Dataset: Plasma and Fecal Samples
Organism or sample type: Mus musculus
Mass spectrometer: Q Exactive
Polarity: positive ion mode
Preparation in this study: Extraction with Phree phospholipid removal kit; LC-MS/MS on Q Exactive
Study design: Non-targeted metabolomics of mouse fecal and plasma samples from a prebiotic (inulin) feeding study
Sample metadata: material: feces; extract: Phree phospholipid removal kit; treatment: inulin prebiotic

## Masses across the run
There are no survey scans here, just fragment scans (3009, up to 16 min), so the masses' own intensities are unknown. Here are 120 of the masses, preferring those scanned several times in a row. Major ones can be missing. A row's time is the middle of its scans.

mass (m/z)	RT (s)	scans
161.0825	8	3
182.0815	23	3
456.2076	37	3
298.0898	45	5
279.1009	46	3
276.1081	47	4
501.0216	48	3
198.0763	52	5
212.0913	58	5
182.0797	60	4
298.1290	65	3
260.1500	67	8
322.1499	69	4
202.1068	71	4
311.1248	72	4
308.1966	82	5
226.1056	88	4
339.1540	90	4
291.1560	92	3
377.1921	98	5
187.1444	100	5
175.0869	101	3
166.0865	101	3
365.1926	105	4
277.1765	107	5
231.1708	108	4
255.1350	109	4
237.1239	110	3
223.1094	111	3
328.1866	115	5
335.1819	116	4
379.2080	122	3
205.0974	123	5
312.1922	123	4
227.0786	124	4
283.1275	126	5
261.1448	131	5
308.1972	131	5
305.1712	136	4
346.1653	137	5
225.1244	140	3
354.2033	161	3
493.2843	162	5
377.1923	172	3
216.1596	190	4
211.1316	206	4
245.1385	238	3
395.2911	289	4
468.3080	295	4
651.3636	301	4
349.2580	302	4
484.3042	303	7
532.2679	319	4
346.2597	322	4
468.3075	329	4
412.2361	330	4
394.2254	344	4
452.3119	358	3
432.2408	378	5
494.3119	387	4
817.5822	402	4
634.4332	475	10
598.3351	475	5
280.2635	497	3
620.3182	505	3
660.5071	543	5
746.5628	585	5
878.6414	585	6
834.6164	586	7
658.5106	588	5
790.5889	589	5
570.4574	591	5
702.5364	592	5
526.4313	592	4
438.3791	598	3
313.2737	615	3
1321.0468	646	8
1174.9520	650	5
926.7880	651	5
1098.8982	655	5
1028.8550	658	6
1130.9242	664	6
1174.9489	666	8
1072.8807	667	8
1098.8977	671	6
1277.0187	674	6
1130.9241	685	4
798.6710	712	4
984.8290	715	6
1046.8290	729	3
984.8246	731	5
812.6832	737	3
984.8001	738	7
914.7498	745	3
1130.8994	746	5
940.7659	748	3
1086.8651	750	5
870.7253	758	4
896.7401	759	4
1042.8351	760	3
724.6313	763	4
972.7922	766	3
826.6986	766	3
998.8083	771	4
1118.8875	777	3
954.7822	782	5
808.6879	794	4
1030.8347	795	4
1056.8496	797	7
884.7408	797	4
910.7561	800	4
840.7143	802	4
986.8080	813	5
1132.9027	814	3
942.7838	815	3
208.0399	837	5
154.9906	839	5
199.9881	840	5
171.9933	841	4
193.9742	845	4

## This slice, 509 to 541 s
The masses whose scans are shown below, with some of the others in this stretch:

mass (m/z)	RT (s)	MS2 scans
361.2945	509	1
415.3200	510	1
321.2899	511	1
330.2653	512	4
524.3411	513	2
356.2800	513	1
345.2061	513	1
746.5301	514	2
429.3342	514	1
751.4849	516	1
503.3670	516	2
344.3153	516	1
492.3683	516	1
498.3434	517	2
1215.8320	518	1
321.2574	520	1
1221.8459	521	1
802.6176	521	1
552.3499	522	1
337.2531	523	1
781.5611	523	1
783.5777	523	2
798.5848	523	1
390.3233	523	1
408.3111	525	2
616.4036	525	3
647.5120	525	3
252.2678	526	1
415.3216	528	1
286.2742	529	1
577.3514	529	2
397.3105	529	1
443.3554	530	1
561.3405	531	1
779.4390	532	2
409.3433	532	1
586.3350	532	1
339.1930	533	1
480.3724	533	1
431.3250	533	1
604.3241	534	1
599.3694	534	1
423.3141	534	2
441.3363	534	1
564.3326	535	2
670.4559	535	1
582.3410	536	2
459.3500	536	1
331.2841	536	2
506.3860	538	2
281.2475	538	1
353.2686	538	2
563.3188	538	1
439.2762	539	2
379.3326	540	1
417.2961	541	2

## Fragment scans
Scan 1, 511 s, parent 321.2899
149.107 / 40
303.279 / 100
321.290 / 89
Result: The ion is C20H37N2O+. Confidence 1.00.
Peaks:
  321.290 = precursor
  303.279 = C20H35N2+ (loss of H2O)
  149.107 = C9H13N2+

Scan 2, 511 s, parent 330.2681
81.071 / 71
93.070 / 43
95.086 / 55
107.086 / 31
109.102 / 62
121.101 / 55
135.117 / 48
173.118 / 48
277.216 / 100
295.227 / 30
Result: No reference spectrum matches. No formula scored well. Low-mass fragments fit 121.101 C9H13+, 109.102 C8H13+, 107.086 C8H11+, 95.086 C7H11+, 93.070 C7H9+, 81.071 C6H9+.

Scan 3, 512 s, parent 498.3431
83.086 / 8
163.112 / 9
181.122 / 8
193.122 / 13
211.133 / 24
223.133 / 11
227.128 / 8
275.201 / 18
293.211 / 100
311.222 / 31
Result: The ion is C27H48NO7+. Confidence 0.91.
Peaks:
  311.222 = C18H31O4+
  293.211 = C18H29O3+
  275.201 = C18H27O2+
  227.128 = C12H19O4+
  223.133 = C13H19O3+
  211.133 = C12H19O3+
  193.122 = C12H17O2+
  181.122 = C11H17O2+
  163.112 = C11H15O+
  83.086 = C6H11+

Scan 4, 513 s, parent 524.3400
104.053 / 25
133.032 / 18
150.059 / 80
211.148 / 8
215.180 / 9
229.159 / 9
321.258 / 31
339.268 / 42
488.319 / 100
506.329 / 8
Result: Neutral formula C29H49NO5S ([M+H]+); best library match Met-DCA, SMILES CSCCC(NC(=O)CCC(C)C1CCC2C3CCC4CC(O)CCC4(C)C3CC(O)C12C)C(=O)O. Could also be Met-HDCA (CSCCC(NC(=O)CCC(C)C1CCC2C3CC(O)C4CC(O)CCC4(C)C3CCC12C)C(=O)O).
Peaks:
  506.329 = C29H48NO4S+ (loss of H2O)
  488.319 = C29H46NO3S+ (loss of 2 H2O)
  339.268 = C24H35O+
  229.159 = C16H21O+
  215.180 = C16H23+
  211.148 = C16H19+
  150.059 = C5H12NO2S+
  133.032 = C5H9O2S+
  104.053 = C4H10NS+

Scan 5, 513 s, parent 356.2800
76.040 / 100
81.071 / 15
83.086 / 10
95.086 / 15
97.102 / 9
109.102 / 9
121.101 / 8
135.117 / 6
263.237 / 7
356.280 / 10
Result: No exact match. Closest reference: 3-hydroxyhexadecanoyl glycine, CCCCCCCCCCCCCC(O)CC(=O)NCC(=O)O ([M+H]+ 330.2639), shifted by +26.0157 (+C2H2). Formula C20H37NO4, [M+H]+. Reads as C2H2 more (two carbons and a double bond). Treat the relationship as a lead only.
Peaks:
  356.280 = precursor
  263.237 = C18H31O+ (loss of C2H7NO3)
  135.117 = C10H15+
  121.101 = C9H13+
  109.102 = C8H13+
  97.102 = C7H13+
  95.086 = C7H11+
  83.086 = C6H11+
  81.071 = C6H9+
  76.040 = C2H6NO2+

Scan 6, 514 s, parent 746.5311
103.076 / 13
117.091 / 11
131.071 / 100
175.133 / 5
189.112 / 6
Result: C36H76NO14+; most likely C36H72O14 as [M+NH4]+. No structure assigned. Confidence 0.74.
Peaks:
  189.112 = C9H17O4+
  175.133 = C9H19O3+
  131.071 = C6H11O3+
  117.091 = C6H13O2+
  103.076 = C5H11O2+
Chance of each structure for C36H72O14 [M+NH4]+:
  0.10 CC(O)COC(C)COC(C)COC(C)COC(C)COC(C)COC(C)COC(C)COC(C)COC(C)COC(C)COC(C)C(=O)O (in silico)
  0.05 CC(O)COC(C)COC(C)COC(C)COC(C)COC(C)COC(C)COC(C)COC(C)COC(C)COC(C)COCCC(=O)O
  0.85 other

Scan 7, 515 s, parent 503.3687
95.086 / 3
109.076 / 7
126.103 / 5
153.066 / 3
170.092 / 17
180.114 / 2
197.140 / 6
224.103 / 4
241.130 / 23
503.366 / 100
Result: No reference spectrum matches. No formula scored well. Low-mass fragments fit 170.092 C7H12N3O2+, 126.103 C6H12N3+, 109.076 C6H9N2+, 95.086 C7H11+.

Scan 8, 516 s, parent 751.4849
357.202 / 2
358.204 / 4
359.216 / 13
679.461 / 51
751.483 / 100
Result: Comes out with scan 6, and the two masses fit one molecule, C36H72O14, as [M+NH4]+ there and [M+Na]+ here. That would make the ion C36H72NaO14+.

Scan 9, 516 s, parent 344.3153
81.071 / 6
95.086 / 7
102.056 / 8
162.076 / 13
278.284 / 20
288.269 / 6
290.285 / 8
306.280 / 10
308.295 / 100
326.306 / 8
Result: C20H42NO3+; most likely C20H41NO3 as [M+H]+. No structure assigned. Confidence 0.95.
Peaks:
  326.306 = C20H40NO2+ (loss of H2O)
  308.295 = C20H38NO+ (loss of 2 H2O)
  290.285 = C20H36N+ (loss of 3 H2O)
  278.284 = C19H36N+
  102.056 = C4H8NO2+
  95.086 = C7H11+
  81.071 = C6H9+

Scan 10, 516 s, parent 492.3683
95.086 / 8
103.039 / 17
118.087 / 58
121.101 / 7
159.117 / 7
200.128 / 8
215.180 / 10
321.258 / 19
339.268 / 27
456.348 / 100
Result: [M+H]+ of C29H49NO5: Val-UDCA, CC(C)C(NC(=O)CCC(C)C1CCC2C3C(O)CC4CC(O)CCC4(C)C3CCC12C)C(=O)O, or an isomer much like it. Confidence 0.92. Class: Steroids and steroid derivatives.
Peaks:
  456.348 = C29H46NO3+ (loss of 2 H2O)
  215.180 = C16H23+
  200.128 = C10H18NO3+
  159.117 = C12H15+
  121.101 = C9H13+
  118.087 = C5H12NO2+
  103.039 = C4H7O3+
  95.086 = C7H11+

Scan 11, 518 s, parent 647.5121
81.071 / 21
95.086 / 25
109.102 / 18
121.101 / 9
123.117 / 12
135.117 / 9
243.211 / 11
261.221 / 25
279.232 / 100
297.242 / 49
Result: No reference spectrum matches. Formula candidates: C36H71O9+, score 0.22; C35H72N2O6P+, score 0.18. Low-mass fragments fit 135.117 C10H15+, 123.117 C9H15+, 121.101 C9H13+, 109.102 C8H13+, 95.086 C7H11+, 81.071 C6H9+.

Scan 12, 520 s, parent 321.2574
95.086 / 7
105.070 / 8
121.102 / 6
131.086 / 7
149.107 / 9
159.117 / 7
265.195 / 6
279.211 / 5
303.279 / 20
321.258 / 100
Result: Tentative composition C24H33+. This spectrum alone may not be enough to confirm it. Confidence 0.65.
Peaks:
  321.258 = precursor
  279.211 = C21H27+ (loss of C3H6)
  265.195 = C20H25+ (loss of C4H8)
  159.117 = C12H15+
  131.086 = C10H11+
  121.102 = C9H13+
  105.070 = C8H9+
  95.086 = C7H11+
Chance of each structure for C24H36O2 [M+H-2H2O]+:
  0.20 CC12CCC(O)CC1=CC(O)C1C2CCC2(C)C(C3=CCCC3)CCC12
  0.04 CC#CC(C)(O)C1CCC2C3CC=C4CC(O)CCC4(C)C3CCC21C
  0.04 CC12CCC(C3=CCCC3)CC1=CC(O)C1C2CCC2(C)C(O)CCC12
  0.72 other

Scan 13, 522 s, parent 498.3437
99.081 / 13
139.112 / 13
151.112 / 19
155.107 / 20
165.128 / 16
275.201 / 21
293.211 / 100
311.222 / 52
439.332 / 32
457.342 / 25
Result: Tentative composition C27H48NO7+. Confidence 0.89.
Peaks:
  311.222 = C18H31O4+
  293.211 = C18H29O3+
  275.201 = C18H27O2+
  165.128 = C11H17O+
  155.107 = C9H15O2+
  151.112 = C10H15O+
  139.112 = C9H15O+
  99.081 = C6H11O+

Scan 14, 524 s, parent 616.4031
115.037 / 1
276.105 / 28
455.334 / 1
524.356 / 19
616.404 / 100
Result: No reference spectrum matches. Formula candidates: C30H59NNaO10+, score 0.46.

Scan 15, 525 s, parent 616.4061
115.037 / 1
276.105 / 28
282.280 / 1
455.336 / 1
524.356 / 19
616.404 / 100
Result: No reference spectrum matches. Formula candidates: C30H59NNaO10+, score 0.10.

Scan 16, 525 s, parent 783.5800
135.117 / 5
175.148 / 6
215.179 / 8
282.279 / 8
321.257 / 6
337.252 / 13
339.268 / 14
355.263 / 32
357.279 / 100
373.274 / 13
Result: Tentative composition C48H79O8+. Confidence 0.58.
Peaks:
  373.274 = C24H37O3+
  357.279 = C24H37O2+
  355.263 = C24H35O2+
  339.268 = C24H35O+
  337.252 = C24H33O+
  321.257 = C24H33+
  215.179 = C16H23+
  175.148 = C13H19+
  135.117 = C10H15+
Chance of each structure for C48H78O8 [M+H]+:
  0.08 CC(CCC(=O)O)C1CCC2C3C(O)CC4CC(OC(=O)CCC(C)C5CCC6C7C(O)CC8CC(O)CCC8(C)C7CC(O)C56C)CCC4(C)C3CCC12C
  0.03 CC(CCC(=O)OC1CCC2(C)C(C1)CC(O)C1C2CC(O)C2(C)C(C(C)CCC(=O)O)CCC12)C1CCC2C3CCC4CC(O)CCC4(C)C3CC(O)C12C
  0.89 other

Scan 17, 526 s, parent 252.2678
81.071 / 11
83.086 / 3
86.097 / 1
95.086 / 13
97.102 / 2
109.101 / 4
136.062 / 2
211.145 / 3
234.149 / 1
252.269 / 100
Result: The ion is C17H34N+. Confidence 1.00.
Peaks:
  252.269 = precursor
  109.101 = C8H13+
  97.102 = C7H13+
  95.086 = C7H11+
  86.097 = C5H12N+
  83.086 = C6H11+
  81.071 = C6H9+

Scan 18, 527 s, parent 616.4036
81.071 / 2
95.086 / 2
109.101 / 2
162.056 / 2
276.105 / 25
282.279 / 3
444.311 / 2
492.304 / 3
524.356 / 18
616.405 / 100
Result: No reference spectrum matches. Formula candidates: C30H59NNaO10+, score 0.11. Low-mass fragments fit 109.101 C8H13+, 95.086 C7H11+, 81.071 C6H9+.

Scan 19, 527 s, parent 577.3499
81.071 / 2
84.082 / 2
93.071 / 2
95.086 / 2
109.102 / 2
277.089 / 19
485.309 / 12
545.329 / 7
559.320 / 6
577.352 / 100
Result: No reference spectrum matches. No formula scored well. Low-mass fragments fit 109.102 C8H13+, 95.086 C7H11+, 93.071 C7H9+, 84.082 C5H10N+, 81.071 C6H9+.

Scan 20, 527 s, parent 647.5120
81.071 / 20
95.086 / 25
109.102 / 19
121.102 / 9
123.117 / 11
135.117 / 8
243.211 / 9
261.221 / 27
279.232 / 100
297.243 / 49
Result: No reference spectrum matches. Formula candidates: C36H71O9+, score 0.23; C35H72N2O6P+, score 0.18. Low-mass fragments fit 135.117 C10H15+, 123.117 C9H15+, 121.102 C9H13+, 109.102 C8H13+, 95.086 C7H11+, 81.071 C6H9+.

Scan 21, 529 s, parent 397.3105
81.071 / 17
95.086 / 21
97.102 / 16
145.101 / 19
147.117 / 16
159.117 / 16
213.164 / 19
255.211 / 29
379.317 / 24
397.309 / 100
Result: The ion is C27H41O2+. Confidence 0.97.
Peaks:
  397.309 = precursor
  255.211 = C19H27+
  213.164 = C16H21+
  159.117 = C12H15+
  147.117 = C11H15+
  145.101 = C11H13+
  97.102 = C7H13+
  95.086 = C7H11+
  81.071 = C6H9+

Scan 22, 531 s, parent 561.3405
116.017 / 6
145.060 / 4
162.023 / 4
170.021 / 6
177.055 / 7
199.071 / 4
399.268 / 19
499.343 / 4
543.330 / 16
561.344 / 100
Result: Tentative composition C30H50NaO8+. Confidence 0.51.
Peaks:
  561.344 = precursor
  543.330 = C30H48NaO7+ (loss of H2O)
  177.055 = C10H9O3+
  170.021 = C7H6O5+•

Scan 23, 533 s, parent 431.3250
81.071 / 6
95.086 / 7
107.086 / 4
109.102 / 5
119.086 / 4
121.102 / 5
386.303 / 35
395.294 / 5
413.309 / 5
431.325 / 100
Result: Likely the lipid FA 18:2 amide of lysine (C24H44N2O3, [M+Na]+). Another ion of the same compound would help confirm this. Confidence 0.71.
Peaks:
  431.325 = precursor
  386.303 = C23H41NNaO2+ (loss of CH3NO)
  121.102 = C9H13+
  119.086 = C9H11+
  109.102 = C8H13+
  107.086 = C8H11+
  95.086 = C7H11+
  81.071 = C6H9+

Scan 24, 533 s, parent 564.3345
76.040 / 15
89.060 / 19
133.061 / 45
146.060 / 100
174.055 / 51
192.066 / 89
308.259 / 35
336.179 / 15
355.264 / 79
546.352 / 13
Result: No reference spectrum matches. No formula scored well. Low-mass fragments fit 89.060 C4H9O2+, 76.040 C2H6NO2+. Often a marker: 89.060 (polyethylene glycol unit); isomers are possible.

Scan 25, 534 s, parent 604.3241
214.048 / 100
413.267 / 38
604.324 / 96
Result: Tentative composition C34H47NNaO7+. Confidence 0.64.
Peaks:
  604.324 = precursor
  413.267 = C24H38NaO4+
  214.048 = C10H9NNaO3+
Chance of each structure for C34H47NO7 [M+Na]+:
  0.23 CC(CCC(=O)O)C1CCC2C3C(O)CC4CC(OC(=O)CC5C(=O)Nc6ccccc65)CCC4(C)C3CC(O)C12C (in silico)
  0.77 other

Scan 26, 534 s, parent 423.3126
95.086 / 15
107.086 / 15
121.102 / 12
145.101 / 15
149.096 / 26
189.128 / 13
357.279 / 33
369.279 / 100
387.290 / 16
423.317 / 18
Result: Level 3: C25H42O5 | [M+H]+ | COC(=O)CCC(C)C1CCC2C3C(O)C(O)C4CC(O)CCC4(C)C3CCC12C or isomer The isomer Cholic Acid, Methyl Ester (COC(=O)CCC(C)C1CCC2C3C(O)CC4CC(O)CCC4(C)C3CC(O)C12C) fits about as well.
Peaks:
  387.290 = C25H39O3+ (loss of 2 H2O)
  369.279 = C25H37O2+ (loss of 3 H2O)
  357.279 = C24H37O2+
  189.128 = C13H17O+
  145.101 = C11H13+
  121.102 = C9H13+
  107.086 = C8H11+

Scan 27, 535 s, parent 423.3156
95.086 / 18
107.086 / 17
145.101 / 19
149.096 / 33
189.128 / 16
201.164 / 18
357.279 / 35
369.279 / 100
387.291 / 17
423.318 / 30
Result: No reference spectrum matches. No formula scored well. Low-mass fragments fit 145.101 C11H13+, 107.086 C8H11+, 95.086 C7H11+.

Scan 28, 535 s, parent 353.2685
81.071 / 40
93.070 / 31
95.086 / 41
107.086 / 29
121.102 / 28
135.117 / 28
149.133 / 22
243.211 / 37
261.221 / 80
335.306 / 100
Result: The ion is C21H37O4+. Confidence 1.00.
Peaks:
  261.221 = C18H29O+ (loss of C3H8O3)
  243.211 = C18H27+
  149.133 = C11H17+
  135.117 = C10H15+
  121.102 = C9H13+
  107.086 = C8H11+
  95.086 = C7H11+
  93.070 = C7H9+
  81.071 = C6H9+

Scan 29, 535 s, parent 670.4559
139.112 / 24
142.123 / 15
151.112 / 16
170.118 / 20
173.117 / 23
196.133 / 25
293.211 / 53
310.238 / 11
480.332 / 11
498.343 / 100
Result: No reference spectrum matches. Formula candidates: C36H64NO10+, score 0.38. Low-mass fragments fit 151.112 C10H15O+, 142.123 C8H16NO+, 139.112 C9H15O+.

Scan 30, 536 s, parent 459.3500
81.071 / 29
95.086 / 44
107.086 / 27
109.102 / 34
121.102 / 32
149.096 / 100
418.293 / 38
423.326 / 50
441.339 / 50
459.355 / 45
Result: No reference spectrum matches. No formula scored well. Mass differences fit H2O to 441.339. Low-mass fragments fit 149.096 C10H13O+, 121.102 C9H13+, 109.102 C8H13+, 107.086 C8H11+, 95.086 C7H11+, 81.071 C6H9+.

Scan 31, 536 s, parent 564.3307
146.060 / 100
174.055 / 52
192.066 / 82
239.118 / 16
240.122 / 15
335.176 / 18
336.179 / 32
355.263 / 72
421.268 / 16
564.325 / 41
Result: C34H46NO6+; most likely C34H45NO6 as [M+H]+. No structure assigned. This scan alone may not settle the call. Confidence 0.86.
Peaks:
  355.263 = C24H35O2+
  192.066 = C10H10NO3+
  174.055 = C10H8NO2+
  146.060 = C9H8NO+
Chance of each structure for C34H45NO6 [M+H]+:
  0.12 CC(CCC(=O)O)C1CCC2C3C(=O)CC4CC(OC(=O)CC5C(=O)Nc6ccccc65)CCC4(C)C3CCC12C (in silico)
  0.04 CC(CCC(=O)O)C1CCC2C3CCC4CC(OC(=O)CC5C(=O)Nc6ccccc65)CCC4(C)C3CC(=O)C12C (in silico)
  0.84 other

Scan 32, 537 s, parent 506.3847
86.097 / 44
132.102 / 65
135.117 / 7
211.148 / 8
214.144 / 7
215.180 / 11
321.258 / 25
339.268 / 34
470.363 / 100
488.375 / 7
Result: C30H52NO5+; most likely C30H51NO5 as [M+H]+. No structure assigned. Confidence 0.99. Class: Steroids and steroid derivatives.
Peaks:
  488.375 = C30H50NO4+ (loss of H2O)
  470.363 = C30H48NO3+ (loss of 2 H2O)
  215.180 = C16H23+
  214.144 = C11H20NO3+
  211.148 = C16H19+
  135.117 = C10H15+
  132.102 = C6H14NO2+
  86.097 = C5H12N+
Chance of each structure for C30H51NO5 [M+H]+:
  0.49 leucinodeoxycholic acid, CC(C)CC(NC(=O)CCC(C)C1CCC2C3CCC4CC(O)CCC4(C)C3CC(O)C12C)C(=O)O
  0.11 Ile-DCA, CCC(C)C(NC(=O)CCC(C)C1CCC2C3CCC4CC(O)CCC4(C)C3CC(O)C12C)C(=O)O
  0.03 Leucine conjugated chenodeoxycholic acid, CC(C)CC(NC(=O)CCC(C)C1CCC2C3C(O)CC4CC(O)CCC4(C)C3CCC12C)C(=O)O
  0.37 other

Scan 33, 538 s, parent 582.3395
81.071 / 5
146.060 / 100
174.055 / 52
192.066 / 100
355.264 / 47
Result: C34H48NO7+; most likely C34H47NO7 as [M+H]+. No structure assigned. Confidence 0.82. Class: Steroids and steroid derivatives. This scan alone may not settle the call.
Peaks:
  355.264 = C24H35O2+
  192.066 = C10H10NO3+
  174.055 = C10H8NO2+
  146.060 = C9H8NO+
  81.071 = C6H9+
Chance of each structure for C34H47NO7 [M+H]+:
  0.13 CC(CCC(=O)O)C1CCC2C3C(O)CC4CC(OC(=O)CC5C(=O)Nc6ccccc65)CCC4(C)C3CC(O)C12C (in silico)
  0.87 other

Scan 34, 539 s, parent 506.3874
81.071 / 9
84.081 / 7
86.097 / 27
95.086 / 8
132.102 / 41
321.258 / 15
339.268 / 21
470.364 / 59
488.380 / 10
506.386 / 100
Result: Likely leucinodeoxycholic acid, CC(C)CC(NC(=O)CCC(C)C1CCC2C3CCC4CC(O)CCC4(C)C3CC(O)C12C)C(=O)O or a close isomer (C30H51NO5, [M+H]+). Confidence 0.70. Class: Steroids and steroid derivatives.
Peaks:
  506.386 = precursor
  470.364 = C30H48NO3+ (loss of 2 H2O)
  132.102 = C6H14NO2+
  95.086 = C7H11+
  86.097 = C5H12N+
  84.081 = C5H10N+
  81.071 = C6H9+

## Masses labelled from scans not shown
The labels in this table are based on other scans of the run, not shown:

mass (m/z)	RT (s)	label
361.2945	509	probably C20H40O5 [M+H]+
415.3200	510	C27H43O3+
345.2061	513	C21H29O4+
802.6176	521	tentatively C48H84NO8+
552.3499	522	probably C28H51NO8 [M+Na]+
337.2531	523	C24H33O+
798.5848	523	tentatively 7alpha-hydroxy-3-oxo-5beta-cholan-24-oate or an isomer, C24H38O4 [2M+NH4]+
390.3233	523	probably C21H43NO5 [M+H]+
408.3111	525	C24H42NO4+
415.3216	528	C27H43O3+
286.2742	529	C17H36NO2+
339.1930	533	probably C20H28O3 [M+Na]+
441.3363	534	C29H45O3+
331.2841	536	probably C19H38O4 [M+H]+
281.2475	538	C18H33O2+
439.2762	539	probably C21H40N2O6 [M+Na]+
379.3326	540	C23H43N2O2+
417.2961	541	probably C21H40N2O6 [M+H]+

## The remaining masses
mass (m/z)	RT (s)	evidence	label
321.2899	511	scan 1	C20H37N2O+
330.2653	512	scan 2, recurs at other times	not assigned (perhaps background, or a peak's tail)
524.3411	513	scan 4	putatively Met-DCA or an isomer, C29H49NO5S [M+H]+
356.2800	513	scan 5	probably C20H37NO4 [M+H]+
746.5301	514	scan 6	probably C36H72O14 [M+NH4]+
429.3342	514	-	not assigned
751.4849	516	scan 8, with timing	probably [M+Na]+ of the molecule that gives 746.5301 (C36H72O14)
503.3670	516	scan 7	not assigned
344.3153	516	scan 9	probably C20H41NO3 [M+H]+
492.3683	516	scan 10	Val-UDCA or an isomer, C29H49NO5 [M+H]+
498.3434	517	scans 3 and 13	C27H48NO7+
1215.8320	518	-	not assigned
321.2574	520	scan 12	tentatively C24H33+
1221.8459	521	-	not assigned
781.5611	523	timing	probably [2M+H]+ of the molecule that gives 798.5848 (tentatively 7alpha-hydroxy-3-oxo-5beta-cholan-24-oate or an isomer)
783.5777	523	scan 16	tentatively C48H79O8+
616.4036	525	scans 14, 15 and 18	not assigned
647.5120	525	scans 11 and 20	not assigned
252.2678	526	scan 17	C17H34N+
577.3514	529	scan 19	not assigned
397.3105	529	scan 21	C27H41O2+
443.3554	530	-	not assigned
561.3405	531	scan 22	tentatively C30H50NaO8+
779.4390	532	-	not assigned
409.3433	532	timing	probably [M+H]+ of the molecule that gives 431.3250 (likely FA 18:2 amide of lysine)
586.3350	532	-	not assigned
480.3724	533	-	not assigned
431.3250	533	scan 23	likely FA 18:2 amide of lysine, C24H44N2O3 [M+Na]+
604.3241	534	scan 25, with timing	probably [M+Na]+ of the molecule that gives 582.3410 (C34H47NO7)
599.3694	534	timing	probably [M+NH4]+ of the molecule that gives 582.3410 (C34H47NO7)
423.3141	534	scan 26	tentatively COC(=O)CCC(C)C1CCC2C3C(O)C(O)C4CC(O)CCC4(C)C3CCC12C or an isomer, C25H42O5 [M+H]+
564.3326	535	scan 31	probably C34H45NO6 [M+H]+
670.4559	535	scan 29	not assigned
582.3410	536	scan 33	probably C34H47NO7 [M+H]+
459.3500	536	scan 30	not assigned
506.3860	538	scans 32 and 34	likely leucinodeoxycholic acid or an isomer, C30H51NO5 [M+H]+
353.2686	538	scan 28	C21H37O4+
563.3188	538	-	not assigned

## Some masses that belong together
- At 514 s, 2 masses probably come from one molecule, C36H72O14: 746.5301 [M+NH4]+ and 751.4849 [M+Na]+.
- At 523 s, 2 masses probably come from one molecule, tentatively 7alpha-hydroxy-3-oxo-5beta-cholan-24-oate or an isomer (C24H38O4): 798.5848 [2M+NH4]+ and 781.5611 [2M+H]+.
- At 533 s, 2 masses probably come from one molecule, likely FA 18:2 amide of lysine (C24H44N2O3): 431.3250 [M+Na]+ and 409.3433 [M+H]+.
- At 536 s, 3 masses probably come from one molecule, C34H47NO7: 582.3410 [M+H]+, 604.3241 [M+Na]+ and 599.3694 [M+NH4]+.